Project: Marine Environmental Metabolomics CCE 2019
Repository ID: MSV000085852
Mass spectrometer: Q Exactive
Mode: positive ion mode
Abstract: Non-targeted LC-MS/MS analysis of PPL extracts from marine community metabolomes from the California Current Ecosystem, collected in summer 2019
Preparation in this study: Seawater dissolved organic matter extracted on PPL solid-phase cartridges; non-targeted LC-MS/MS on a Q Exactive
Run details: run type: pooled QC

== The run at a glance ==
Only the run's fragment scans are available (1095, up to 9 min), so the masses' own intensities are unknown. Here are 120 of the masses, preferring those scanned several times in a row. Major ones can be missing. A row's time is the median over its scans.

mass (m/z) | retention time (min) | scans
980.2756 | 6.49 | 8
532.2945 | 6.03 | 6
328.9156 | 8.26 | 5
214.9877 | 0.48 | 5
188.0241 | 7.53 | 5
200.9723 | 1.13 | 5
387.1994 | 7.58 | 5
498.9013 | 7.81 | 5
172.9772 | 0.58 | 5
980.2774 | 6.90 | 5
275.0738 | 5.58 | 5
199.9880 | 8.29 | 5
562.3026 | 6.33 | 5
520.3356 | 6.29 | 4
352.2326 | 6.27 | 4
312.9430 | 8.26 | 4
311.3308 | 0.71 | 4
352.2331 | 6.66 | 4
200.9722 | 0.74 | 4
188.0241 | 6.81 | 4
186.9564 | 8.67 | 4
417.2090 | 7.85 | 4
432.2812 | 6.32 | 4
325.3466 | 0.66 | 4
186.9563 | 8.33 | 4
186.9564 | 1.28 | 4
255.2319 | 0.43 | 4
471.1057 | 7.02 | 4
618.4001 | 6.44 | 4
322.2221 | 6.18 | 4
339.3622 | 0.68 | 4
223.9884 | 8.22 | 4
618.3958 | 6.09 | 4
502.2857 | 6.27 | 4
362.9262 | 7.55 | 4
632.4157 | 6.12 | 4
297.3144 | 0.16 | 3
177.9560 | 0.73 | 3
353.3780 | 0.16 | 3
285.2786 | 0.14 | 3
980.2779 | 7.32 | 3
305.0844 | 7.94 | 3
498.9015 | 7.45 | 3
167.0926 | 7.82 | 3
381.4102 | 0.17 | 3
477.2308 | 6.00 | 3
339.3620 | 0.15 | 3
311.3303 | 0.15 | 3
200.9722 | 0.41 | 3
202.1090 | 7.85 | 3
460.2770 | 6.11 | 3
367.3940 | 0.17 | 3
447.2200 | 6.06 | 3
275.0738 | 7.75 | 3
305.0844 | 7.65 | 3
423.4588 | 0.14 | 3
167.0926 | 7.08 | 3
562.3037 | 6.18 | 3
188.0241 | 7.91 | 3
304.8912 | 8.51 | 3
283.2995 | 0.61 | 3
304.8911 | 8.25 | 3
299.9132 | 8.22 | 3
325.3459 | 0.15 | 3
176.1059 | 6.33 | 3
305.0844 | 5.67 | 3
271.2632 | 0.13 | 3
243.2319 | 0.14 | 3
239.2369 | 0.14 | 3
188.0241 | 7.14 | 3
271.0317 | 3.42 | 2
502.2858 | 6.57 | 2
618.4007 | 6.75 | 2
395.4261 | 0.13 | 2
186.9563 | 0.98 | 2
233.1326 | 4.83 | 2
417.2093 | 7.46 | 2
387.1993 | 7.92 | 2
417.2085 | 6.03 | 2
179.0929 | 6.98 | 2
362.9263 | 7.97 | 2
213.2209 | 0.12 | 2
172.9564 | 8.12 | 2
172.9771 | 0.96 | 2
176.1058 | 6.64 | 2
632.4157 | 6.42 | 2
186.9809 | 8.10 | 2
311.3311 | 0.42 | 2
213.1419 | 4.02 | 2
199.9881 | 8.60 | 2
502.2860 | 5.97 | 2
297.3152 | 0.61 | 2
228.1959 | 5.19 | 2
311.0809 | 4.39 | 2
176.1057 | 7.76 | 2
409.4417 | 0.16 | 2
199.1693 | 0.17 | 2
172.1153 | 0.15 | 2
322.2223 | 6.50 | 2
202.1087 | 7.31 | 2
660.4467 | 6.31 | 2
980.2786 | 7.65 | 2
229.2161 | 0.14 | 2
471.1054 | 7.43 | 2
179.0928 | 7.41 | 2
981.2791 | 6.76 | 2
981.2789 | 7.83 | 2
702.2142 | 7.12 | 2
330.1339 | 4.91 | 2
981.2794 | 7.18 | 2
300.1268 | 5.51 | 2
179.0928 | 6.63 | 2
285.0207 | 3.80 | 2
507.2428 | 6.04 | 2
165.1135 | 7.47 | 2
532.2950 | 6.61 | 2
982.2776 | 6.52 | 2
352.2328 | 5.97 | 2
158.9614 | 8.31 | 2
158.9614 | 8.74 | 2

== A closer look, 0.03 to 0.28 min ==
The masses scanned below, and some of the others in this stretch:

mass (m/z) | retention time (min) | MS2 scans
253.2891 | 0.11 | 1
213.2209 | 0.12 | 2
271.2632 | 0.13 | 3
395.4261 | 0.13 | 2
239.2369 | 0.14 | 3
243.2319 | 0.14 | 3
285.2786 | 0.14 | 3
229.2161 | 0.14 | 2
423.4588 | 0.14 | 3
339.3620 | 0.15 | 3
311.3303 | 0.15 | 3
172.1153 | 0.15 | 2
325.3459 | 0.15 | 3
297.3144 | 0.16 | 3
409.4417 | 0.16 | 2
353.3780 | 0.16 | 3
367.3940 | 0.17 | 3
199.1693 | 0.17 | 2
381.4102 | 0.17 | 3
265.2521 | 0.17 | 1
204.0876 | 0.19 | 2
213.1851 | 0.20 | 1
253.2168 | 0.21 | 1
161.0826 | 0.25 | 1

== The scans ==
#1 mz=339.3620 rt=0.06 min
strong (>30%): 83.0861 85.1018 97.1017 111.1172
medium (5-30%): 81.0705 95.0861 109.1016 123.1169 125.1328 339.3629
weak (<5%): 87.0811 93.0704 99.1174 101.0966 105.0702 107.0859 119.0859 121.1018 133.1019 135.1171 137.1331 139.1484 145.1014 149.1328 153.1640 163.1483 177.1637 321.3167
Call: Likely formula C23H46O ([M+H]+, ion C23H47O+). Estimated probability 0.85.
Peak formulas, by exact mass: 339.3629 C23H47O+ (precursor) | 125.1328 C9H17+ | 123.1169 C9H15+ | 111.1172 C8H15+ | 109.1016 C8H13+ | 97.1017 C7H13+ | 95.0861 C7H11+ | 85.1018 C6H13+ | 83.0861 C6H11+ | 81.0705 C6H9+

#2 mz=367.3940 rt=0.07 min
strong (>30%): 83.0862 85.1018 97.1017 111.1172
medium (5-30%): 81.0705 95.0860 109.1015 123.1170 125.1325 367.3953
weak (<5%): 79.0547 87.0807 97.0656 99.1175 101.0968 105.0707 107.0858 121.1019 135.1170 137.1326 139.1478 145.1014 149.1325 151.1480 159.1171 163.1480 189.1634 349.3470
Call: Tentative formulas, best first: C25H51O+ 0.77. If right, neutral C25H50O, [M+H]+. Under C25H51O+: peaks explained: 137.1326 C10H17+, 125.1325 C9H17+, 123.1170 C9H15+, 111.1172 C8H15+, 109.1015 C8H13+, 97.1017 C7H13+, 95.0860 C7H11+, 85.1018 C6H13+, 83.0862 C6H11+, 81.0705 C6H9+.

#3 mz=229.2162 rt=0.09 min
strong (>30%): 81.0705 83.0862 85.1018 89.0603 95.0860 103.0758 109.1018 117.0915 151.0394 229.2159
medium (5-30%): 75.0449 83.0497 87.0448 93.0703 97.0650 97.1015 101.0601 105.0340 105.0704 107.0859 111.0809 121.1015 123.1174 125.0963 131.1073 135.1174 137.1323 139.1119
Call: Composition C14H29O2+; not identified further. Estimated probability 1.00.
Peak formulas, by exact mass: 229.2159 C14H29O2+ (precursor) | 131.1073 C7H15O2+ (loss of C7H14) | 125.0963 C8H13O+ | 123.1174 C9H15+ | 121.1015 C9H13+ | 117.0915 C6H13O2+ (loss of C8H16) | 111.0809 C7H11O+ | 109.1018 C8H13+ | 107.0859 C8H11+ | 103.0758 C5H11O2+ (loss of C9H18) | 101.0601 C5H9O2+ (loss of C9H20) | 97.1015 C7H13+ (loss of C7H16O2) | 97.0650 C6H9O+ | 95.0860 C7H11+ | 93.0703 C7H9+ | 87.0448 C4H7O2+ (loss of C10H22) | 85.1018 C6H13+ (loss of C8H16O2) | 83.0862 C6H11+ (loss of C8H18O2) | 83.0497 C5H7O+ | 81.0705 C6H9+ | 75.0449 C3H7O2+ (loss of C11H22)

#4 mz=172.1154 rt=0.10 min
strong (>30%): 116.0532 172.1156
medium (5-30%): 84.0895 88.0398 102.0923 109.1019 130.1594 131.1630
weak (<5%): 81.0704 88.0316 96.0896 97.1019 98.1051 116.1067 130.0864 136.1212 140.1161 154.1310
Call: Ion formula probably C9H18NS+. Possibly formed in the source. Estimated probability 0.70.
Peak formulas, by exact mass: 172.1156 C9H18NS+ (precursor) | 116.0532 C5H10NS+ (loss of C4H8) | 109.1019 C8H13+ (loss of CH5NS) | 97.1019 C7H13+ (loss of C2H5NS)

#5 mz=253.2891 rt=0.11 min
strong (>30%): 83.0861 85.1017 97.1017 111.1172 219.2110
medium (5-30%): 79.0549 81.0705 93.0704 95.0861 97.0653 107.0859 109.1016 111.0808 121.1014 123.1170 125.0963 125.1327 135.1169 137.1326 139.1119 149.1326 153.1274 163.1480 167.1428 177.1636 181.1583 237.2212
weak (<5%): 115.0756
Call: Ion formula probably C18H37+.

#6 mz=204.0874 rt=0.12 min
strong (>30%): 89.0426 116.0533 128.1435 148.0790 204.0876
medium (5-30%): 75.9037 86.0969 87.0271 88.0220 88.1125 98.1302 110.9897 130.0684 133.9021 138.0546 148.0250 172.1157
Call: Composition C9H18NS2+; not identified further. Another ion of the same compound would help confirm this. Estimated probability 0.93.
Peak formulas, by exact mass: 204.0876 C9H18NS2+ (precursor) | 172.1157 C9H18NS+ (loss of S) | 148.0250 C5H10NS2+ (loss of C4H8) | 130.0684 C6H12NS+ (loss of C3H6S) | 128.1435 C8H18N+ (loss of CS2) | 116.0533 C5H10NS+ (loss of C4H8S) | 89.0426 C4H9S+ (loss of C5H9NS) | 88.1125 C5H14N+ (loss of C4H4S2) | 88.0220 C3H6NS+ (loss of C6H12S) | 87.0271 C4H7S+ (loss of C5H11NS) | 86.0969 C5H12N+ (loss of C4H6S2)

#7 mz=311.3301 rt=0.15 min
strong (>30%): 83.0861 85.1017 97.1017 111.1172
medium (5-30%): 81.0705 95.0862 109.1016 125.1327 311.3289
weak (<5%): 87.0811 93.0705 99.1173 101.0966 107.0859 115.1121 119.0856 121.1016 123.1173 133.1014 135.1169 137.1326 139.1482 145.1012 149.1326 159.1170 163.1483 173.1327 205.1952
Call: Ion formula probably C21H43O+. Estimated probability 0.76.
Peak formulas, by exact mass: 311.3289 C21H43O+ (precursor) | 125.1327 C9H17+ (loss of C12H26O) | 111.1172 C8H15+ | 109.1016 C8H13+ | 97.1017 C7H13+ | 95.0862 C7H11+ | 85.1017 C6H13+ | 83.0861 C6H11+ | 81.0705 C6H9+
Candidates for C21H42O [M+H]+, with the chance of each: henicosan-6-one, CCCCCCCCCCCCCCCC(=O)CCCCC 8% | 6Z-Heneicosen-11-ol, CCCCCC=CCCCC(O)CCCCCCCCCC 3% | henicosan-5-one, CCCCCCCCCCCCCCCCC(=O)CCCC 3% | none of these 86%

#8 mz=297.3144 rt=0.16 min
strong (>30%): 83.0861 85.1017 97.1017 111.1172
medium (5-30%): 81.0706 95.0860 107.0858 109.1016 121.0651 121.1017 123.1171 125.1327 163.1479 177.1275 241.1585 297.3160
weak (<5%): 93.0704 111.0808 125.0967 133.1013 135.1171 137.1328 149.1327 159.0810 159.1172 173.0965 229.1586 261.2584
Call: Ion formula probably C20H41O+. Estimated probability 0.78.
Peak formulas, by exact mass: 297.3160 C20H41O+ (precursor) | 125.1327 C9H17+ (loss of C11H24O) | 123.1171 C9H15+ | 111.1172 C8H15+ (loss of C12H26O) | 109.1016 C8H13+ | 97.1017 C7H13+ | 95.0860 C7H11+ | 85.1017 C6H13+ | 83.0861 C6H11+ | 81.0706 C6H9+

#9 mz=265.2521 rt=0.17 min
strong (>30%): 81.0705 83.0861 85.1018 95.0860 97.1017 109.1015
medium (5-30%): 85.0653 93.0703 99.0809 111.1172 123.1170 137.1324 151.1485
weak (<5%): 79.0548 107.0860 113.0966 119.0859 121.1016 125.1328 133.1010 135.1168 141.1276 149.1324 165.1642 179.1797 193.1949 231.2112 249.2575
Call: Composition C18H33O+; not identified further. Estimated probability 1.00.
Peak formulas, by exact mass: 151.1485 C11H19+ (loss of C7H14O) | 137.1324 C10H17+ (loss of C8H16O) | 135.1168 C10H15+ (loss of C8H18O) | 123.1170 C9H15+ (loss of C9H18O) | 113.0966 C7H13O+ (loss of C11H20) | 111.1172 C8H15+ (loss of C10H18O) | 109.1015 C8H13+ (loss of C10H20O) | 99.0809 C6H11O+ (loss of C12H22) | 97.1017 C7H13+ (loss of C11H20O) | 95.0860 C7H11+ (loss of C11H22O) | 93.0703 C7H9+ (loss of C11H24O) | 85.1018 C6H13+ (loss of C12H20O) | 85.0653 C5H9O+ (loss of C13H24) | 83.0861 C6H11+ (loss of C12H22O) | 81.0705 C6H9+ (loss of C12H24O) | 79.0548 C6H7+ (loss of C12H26O)

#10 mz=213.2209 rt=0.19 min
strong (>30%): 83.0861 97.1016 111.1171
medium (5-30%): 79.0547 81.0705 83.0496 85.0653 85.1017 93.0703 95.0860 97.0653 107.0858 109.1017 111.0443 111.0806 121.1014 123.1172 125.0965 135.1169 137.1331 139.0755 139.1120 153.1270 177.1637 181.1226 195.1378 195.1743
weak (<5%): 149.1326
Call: Likely formula C14H28O ([M+H]+, ion C14H29O+). Estimated probability 0.87.
Peak formulas, by exact mass: 111.1171 C8H15+ (loss of C6H14O) | 109.1017 C8H13+ | 97.1016 C7H13+ (loss of C7H16O) | 95.0860 C7H11+ | 85.1017 C6H13+ (loss of C8H16O) | 85.0653 C5H9O+ (loss of C9H20) | 83.0861 C6H11+ (loss of C8H18O) | 81.0705 C6H9+

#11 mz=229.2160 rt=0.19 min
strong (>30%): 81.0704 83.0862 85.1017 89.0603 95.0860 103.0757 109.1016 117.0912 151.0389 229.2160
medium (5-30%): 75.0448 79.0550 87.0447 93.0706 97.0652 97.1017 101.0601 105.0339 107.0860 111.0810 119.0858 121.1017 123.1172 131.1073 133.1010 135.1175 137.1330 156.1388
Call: Likely formula C14H28O2 ([M+H]+, ion C14H29O2+). Estimated probability 0.96.
Peak formulas, by exact mass: 229.2160 C14H29O2+ (precursor) | 131.1073 C7H15O2+ (loss of C7H14) | 123.1172 C9H15+ | 121.1017 C9H13+ | 117.0912 C6H13O2+ (loss of C8H16) | 111.0810 C7H11O+ | 109.1016 C8H13+ | 107.0860 C8H11+ | 103.0757 C5H11O2+ (loss of C9H18) | 101.0601 C5H9O2+ (loss of C9H20) | 97.1017 C7H13+ (loss of C7H16O2) | 97.0652 C6H9O+ | 95.0860 C7H11+ | 93.0706 C7H9+ | 87.0447 C4H7O2+ (loss of C10H22) | 85.1017 C6H13+ (loss of C8H16O2) | 83.0862 C6H11+ (loss of C8H18O2) | 81.0704 C6H9+ | 79.0550 C6H7+ | 75.0448 C3H7O2+ (loss of C11H22)
Candidates for C14H28O2 [M+H]+, with the chance of each: Ethyl dodecanoate, CCCCCCCCCCCC(=O)OCC 8% | Myristic acid, CCCCCCCCCCCCCC(=O)O 7% | none of these 85%

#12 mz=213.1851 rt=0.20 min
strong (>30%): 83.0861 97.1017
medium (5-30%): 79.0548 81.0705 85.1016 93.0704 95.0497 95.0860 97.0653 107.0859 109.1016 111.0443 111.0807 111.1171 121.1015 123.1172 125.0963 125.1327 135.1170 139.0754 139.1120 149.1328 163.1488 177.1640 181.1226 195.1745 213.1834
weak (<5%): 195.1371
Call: Level 3: C13H24O2 | [M+H]+ | delta-Tridecalactone or isomer | CCCCCCCCC1CCCC(=O)O1.
Peak formulas, by exact mass: 213.1834 C13H25O2+ (precursor) | 195.1745 C13H23O+ (loss of H2O) | 177.1640 C13H21+ (loss of 2 H2O) | 149.1328 C11H17+ | 139.1120 C9H15O+ (loss of C4H10O) | 135.1170 C10H15+ | 125.0963 C8H13O+ (loss of C5H12O) | 123.1172 C9H15+ (loss of C4H10O2) | 111.1171 C8H15+ (loss of C5H10O2) | 109.1016 C8H13+ (loss of C5H12O2) | 107.0859 C8H11+ | 97.1017 C7H13+ (loss of C6H12O2) | 95.0860 C7H11+ (loss of C6H14O2) | 93.0704 C7H9+ | 85.1016 C6H13+ (loss of C7H12O2) | 83.0861 C6H11+ (loss of C7H14O2) | 81.0705 C6H9+ (loss of C7H16O2)

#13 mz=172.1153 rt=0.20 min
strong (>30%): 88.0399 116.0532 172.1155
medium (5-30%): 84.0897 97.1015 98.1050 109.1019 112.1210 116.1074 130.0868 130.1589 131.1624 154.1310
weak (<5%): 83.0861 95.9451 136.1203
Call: Composition C9H18NS+; not identified further. Possibly formed in the source. Estimated probability 0.95.
Peak formulas, by exact mass: 172.1155 C9H18NS+ (precursor) | 116.0532 C5H10NS+ (loss of C4H8) | 109.1019 C8H13+ (loss of CH5NS) | 97.1015 C7H13+ (loss of C2H5NS) | 83.0861 C6H11+ (loss of C3H7NS)

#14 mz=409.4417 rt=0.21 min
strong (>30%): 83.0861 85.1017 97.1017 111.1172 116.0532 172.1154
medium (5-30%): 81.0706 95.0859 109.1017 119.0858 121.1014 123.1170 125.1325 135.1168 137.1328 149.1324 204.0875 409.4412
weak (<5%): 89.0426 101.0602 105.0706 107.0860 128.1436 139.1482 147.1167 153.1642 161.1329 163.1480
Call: Composition C28H57O+; not identified further. Estimated probability 0.96.
Peak formulas, by exact mass: 409.4412 C28H57O+ (precursor) | 139.1482 C10H19+ | 137.1328 C10H17+ | 125.1325 C9H17+ | 123.1170 C9H15+ | 111.1172 C8H15+ | 109.1017 C8H13+ | 97.1017 C7H13+ | 95.0859 C7H11+ | 85.1017 C6H13+ | 83.0861 C6H11+ | 81.0706 C6H9+

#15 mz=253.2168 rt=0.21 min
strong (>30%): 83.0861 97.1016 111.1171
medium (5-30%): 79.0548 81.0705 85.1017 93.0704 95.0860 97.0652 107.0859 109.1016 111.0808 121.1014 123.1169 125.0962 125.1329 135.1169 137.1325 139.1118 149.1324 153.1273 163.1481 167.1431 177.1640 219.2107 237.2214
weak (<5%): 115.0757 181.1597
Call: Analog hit: FA 16:1 methyl ester | [M+H]+ | delta -16.0313 | -CH4. Ion C16H29O2+, neutral C16H28O2. The formula is firmer than the structure.
Peak formulas, by exact mass: 181.1597 C12H21O+ (loss of C4H8O) | 177.1640 C13H21+ (loss of C3H8O2) | 167.1431 C11H19O+ (loss of C5H10O) | 163.1481 C12H19+ (loss of C4H10O2) | 153.1273 C10H17O+ (loss of C6H12O) | 149.1324 C11H17+ (loss of C5H12O2) | 139.1118 C9H15O+ (loss of C7H14O) | 137.1325 C10H17+ (loss of C6H12O2) | 135.1169 C10H15+ (loss of C6H14O2) | 125.1329 C9H17+ (loss of C7H12O2) | 125.0962 C8H13O+ (loss of C8H16O) | 123.1169 C9H15+ (loss of C7H14O2) | 121.1014 C9H13+ (loss of C7H16O2) | 111.1171 C8H15+ (loss of C8H14O2) | 111.0808 C7H11O+ (loss of C9H18O) | 109.1016 C8H13+ (loss of C8H16O2) | 107.0859 C8H11+ (loss of C8H18O2) | 97.1016 C7H13+ (loss of C9H16O2) | 97.0652 C6H9O+ (loss of C10H20O) | 95.0860 C7H11+ (loss of C9H18O2) | 93.0704 C7H9+ (loss of C9H20O2) | 85.1017 C6H13+ (loss of C10H16O2) | 83.0861 C6H11+ (loss of C10H18O2) | 81.0705 C6H9+ (loss of C10H20O2) | 79.0548 C6H7+ (loss of C10H22O2)

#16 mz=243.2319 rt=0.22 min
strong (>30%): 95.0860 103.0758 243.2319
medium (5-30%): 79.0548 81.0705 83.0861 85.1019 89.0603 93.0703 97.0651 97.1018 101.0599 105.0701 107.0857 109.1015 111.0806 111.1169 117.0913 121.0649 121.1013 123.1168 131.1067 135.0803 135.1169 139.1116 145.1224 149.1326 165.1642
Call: Tentatively the lipid FA 15:0 (C15H30O2, [M+H]+). Estimated probability 0.62.
Peak formulas, by exact mass: 243.2319 C15H31O2+ (precursor) | 165.1642 C12H21+ | 145.1224 C8H17O2+ (loss of C7H14) | 131.1067 C7H15O2+ (loss of C8H16) | 123.1168 C9H15+ | 121.1013 C9H13+ | 117.0913 C6H13O2+ (loss of C9H18) | 111.1169 C8H15+ (loss of C7H16O2) | 111.0806 C7H11O+ | 109.1015 C8H13+ | 107.0857 C8H11+ | 103.0758 C5H11O2+ (loss of C10H20) | 101.0599 C5H9O2+ (loss of C10H22) | 97.1018 C7H13+ (loss of C8H18O2) | 97.0651 C6H9O+ | 95.0860 C7H11+ | 93.0703 C7H9+ | 85.1019 C6H13+ (loss of C9H18O2) | 83.0861 C6H11+ (loss of C9H20O2) | 81.0705 C6H9+ | 79.0548 C6H7+

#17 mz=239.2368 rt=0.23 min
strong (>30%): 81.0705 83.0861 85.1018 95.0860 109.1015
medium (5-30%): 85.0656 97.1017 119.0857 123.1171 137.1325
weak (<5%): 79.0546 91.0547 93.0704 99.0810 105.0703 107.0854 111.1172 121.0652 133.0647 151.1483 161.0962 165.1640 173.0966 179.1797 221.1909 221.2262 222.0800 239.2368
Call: Composition C16H31O+; not identified further. Estimated probability 1.00.
Peak formulas, by exact mass: 239.2368 C16H31O+ (precursor) | 137.1325 C10H17+ (loss of C6H14O) | 123.1171 C9H15+ (loss of C7H16O) | 109.1015 C8H13+ (loss of C8H18O) | 97.1017 C7H13+ (loss of C9H18O) | 95.0860 C7H11+ (loss of C9H20O) | 85.1018 C6H13+ (loss of C10H18O) | 85.0656 C5H9O+ (loss of C11H22) | 83.0861 C6H11+ (loss of C10H20O) | 81.0705 C6H9+ (loss of C10H22O) | 79.0546 C6H7+

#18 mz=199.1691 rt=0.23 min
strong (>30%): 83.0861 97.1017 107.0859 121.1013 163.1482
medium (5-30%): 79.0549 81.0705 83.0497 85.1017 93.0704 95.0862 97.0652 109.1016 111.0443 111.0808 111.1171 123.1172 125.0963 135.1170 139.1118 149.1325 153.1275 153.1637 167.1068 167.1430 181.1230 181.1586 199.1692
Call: Tentatively 5-Dodecanolide, CCCCCCCC1CCCC(=O)O1 (C12H22O2, [M+H]+). Estimated probability 0.67.
Peak formulas, by exact mass: 199.1692 C12H23O2+ (precursor) | 181.1586 C12H21O+ (loss of H2O) | 167.1430 C11H19O+ (loss of CH4O) | 163.1482 C12H19+ (loss of 2 H2O) | 153.1637 C11H21+ (loss of CH2O2) | 153.1275 C10H17O+ (loss of C2H6O) | 149.1325 C11H17+ | 139.1118 C9H15O+ (loss of C3H8O) | 135.1170 C10H15+ | 125.0963 C8H13O+ (loss of C4H10O) | 123.1172 C9H15+ (loss of C3H8O2) | 121.1013 C9H13+ | 111.1171 C8H15+ (loss of C4H8O2) | 111.0808 C7H11O+ (loss of C5H12O) | 109.1016 C8H13+ (loss of C4H10O2) | 107.0859 C8H11+ | 97.1017 C7H13+ (loss of C5H10O2) | 97.0652 C6H9O+ (loss of C6H14O) | 95.0862 C7H11+ (loss of C5H12O2) | 93.0704 C7H9+ | 85.1017 C6H13+ (loss of C6H10O2) | 83.0861 C6H11+ (loss of C6H12O2) | 83.0497 C5H7O+ (loss of C7H16O) | 81.0705 C6H9+ (loss of C6H14O2) | 79.0549 C6H7+
Candidates for C12H22O2 [M+H]+, with the chance of each: 5-Dodecanolide, CCCCCCCC1CCCC(=O)O1 67% | gamma-Dodecalactone, CCCCCCCCC1CCC(=O)O1 5% | 7-Hexyloxepan-2-one, CCCCCCC1CCCCC(=O)O1 5% | none of these 23%

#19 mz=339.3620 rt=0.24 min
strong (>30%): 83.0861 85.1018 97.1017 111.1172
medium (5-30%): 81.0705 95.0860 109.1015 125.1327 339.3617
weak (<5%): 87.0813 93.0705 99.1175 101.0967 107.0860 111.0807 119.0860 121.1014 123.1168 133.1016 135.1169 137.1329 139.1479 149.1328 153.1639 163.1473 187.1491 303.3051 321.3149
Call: Likely formula C23H46O ([M+H]+, ion C23H47O+). Estimated probability 0.85.
Peak formulas, by exact mass: 339.3617 C23H47O+ (precursor) | 125.1327 C9H17+ | 123.1168 C9H15+ | 111.1172 C8H15+ | 109.1015 C8H13+ | 97.1017 C7H13+ | 95.0860 C7H11+ | 85.1018 C6H13+ | 83.0861 C6H11+ | 81.0705 C6H9+

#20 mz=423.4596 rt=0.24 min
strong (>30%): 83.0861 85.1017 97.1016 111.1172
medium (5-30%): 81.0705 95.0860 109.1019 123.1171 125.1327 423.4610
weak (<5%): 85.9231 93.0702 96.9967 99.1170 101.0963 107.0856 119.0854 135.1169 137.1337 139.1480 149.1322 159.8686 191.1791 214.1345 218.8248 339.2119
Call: Small ions: 125.1327 C9H17+, 123.1171 C9H15+, 111.1172 C8H15+, 109.1019 C8H13+, 97.1016 C7H13+, 95.0860 C7H11+, 85.1017 C6H13+, 83.0861 C6H11+, 81.0705 C6H9+.

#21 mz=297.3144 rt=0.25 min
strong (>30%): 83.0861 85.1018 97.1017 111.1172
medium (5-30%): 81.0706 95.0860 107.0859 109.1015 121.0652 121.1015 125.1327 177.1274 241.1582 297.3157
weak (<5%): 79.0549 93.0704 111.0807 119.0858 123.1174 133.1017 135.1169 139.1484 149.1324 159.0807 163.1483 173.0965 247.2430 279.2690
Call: Ion formula probably C20H41O+. Estimated probability 0.78.
Peak formulas, by exact mass: 297.3157 C20H41O+ (precursor) | 125.1327 C9H17+ (loss of C11H24O) | 123.1174 C9H15+ | 111.1172 C8H15+ (loss of C12H26O) | 109.1015 C8H13+ | 97.1017 C7H13+ | 95.0860 C7H11+ | 85.1018 C6H13+ | 83.0861 C6H11+ | 81.0706 C6H9+

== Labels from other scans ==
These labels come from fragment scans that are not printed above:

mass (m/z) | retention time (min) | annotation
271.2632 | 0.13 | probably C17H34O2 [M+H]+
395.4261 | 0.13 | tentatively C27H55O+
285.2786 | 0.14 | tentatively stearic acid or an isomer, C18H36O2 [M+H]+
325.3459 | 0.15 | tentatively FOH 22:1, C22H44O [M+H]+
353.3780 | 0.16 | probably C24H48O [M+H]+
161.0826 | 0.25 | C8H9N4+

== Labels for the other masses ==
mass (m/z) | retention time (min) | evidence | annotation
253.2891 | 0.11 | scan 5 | tentatively C18H37+
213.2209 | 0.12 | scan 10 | probably C14H28O [M+H]+
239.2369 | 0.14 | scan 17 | C16H31O+
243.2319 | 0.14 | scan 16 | tentatively FA 15:0, C15H30O2 [M+H]+
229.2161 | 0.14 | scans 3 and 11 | probably C14H28O2 [M+H]+
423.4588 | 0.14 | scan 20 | no label
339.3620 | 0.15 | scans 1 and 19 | probably C23H46O [M+H]+
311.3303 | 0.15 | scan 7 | tentatively C21H43O+
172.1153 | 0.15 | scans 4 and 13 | tentatively C9H18NS+
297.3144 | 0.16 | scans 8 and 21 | tentatively C20H41O+
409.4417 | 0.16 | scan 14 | C28H57O+
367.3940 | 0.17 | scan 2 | no label
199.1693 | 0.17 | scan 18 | tentatively 5-Dodecanolide, C12H22O2 [M+H]+
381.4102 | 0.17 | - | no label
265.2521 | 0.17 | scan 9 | C18H33O+
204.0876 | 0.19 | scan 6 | probably C9H18NS2+
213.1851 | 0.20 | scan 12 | tentatively delta-Tridecalactone or an isomer, C13H24O2 [M+H]+
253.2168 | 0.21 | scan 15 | probably C16H28O2 [M+H]+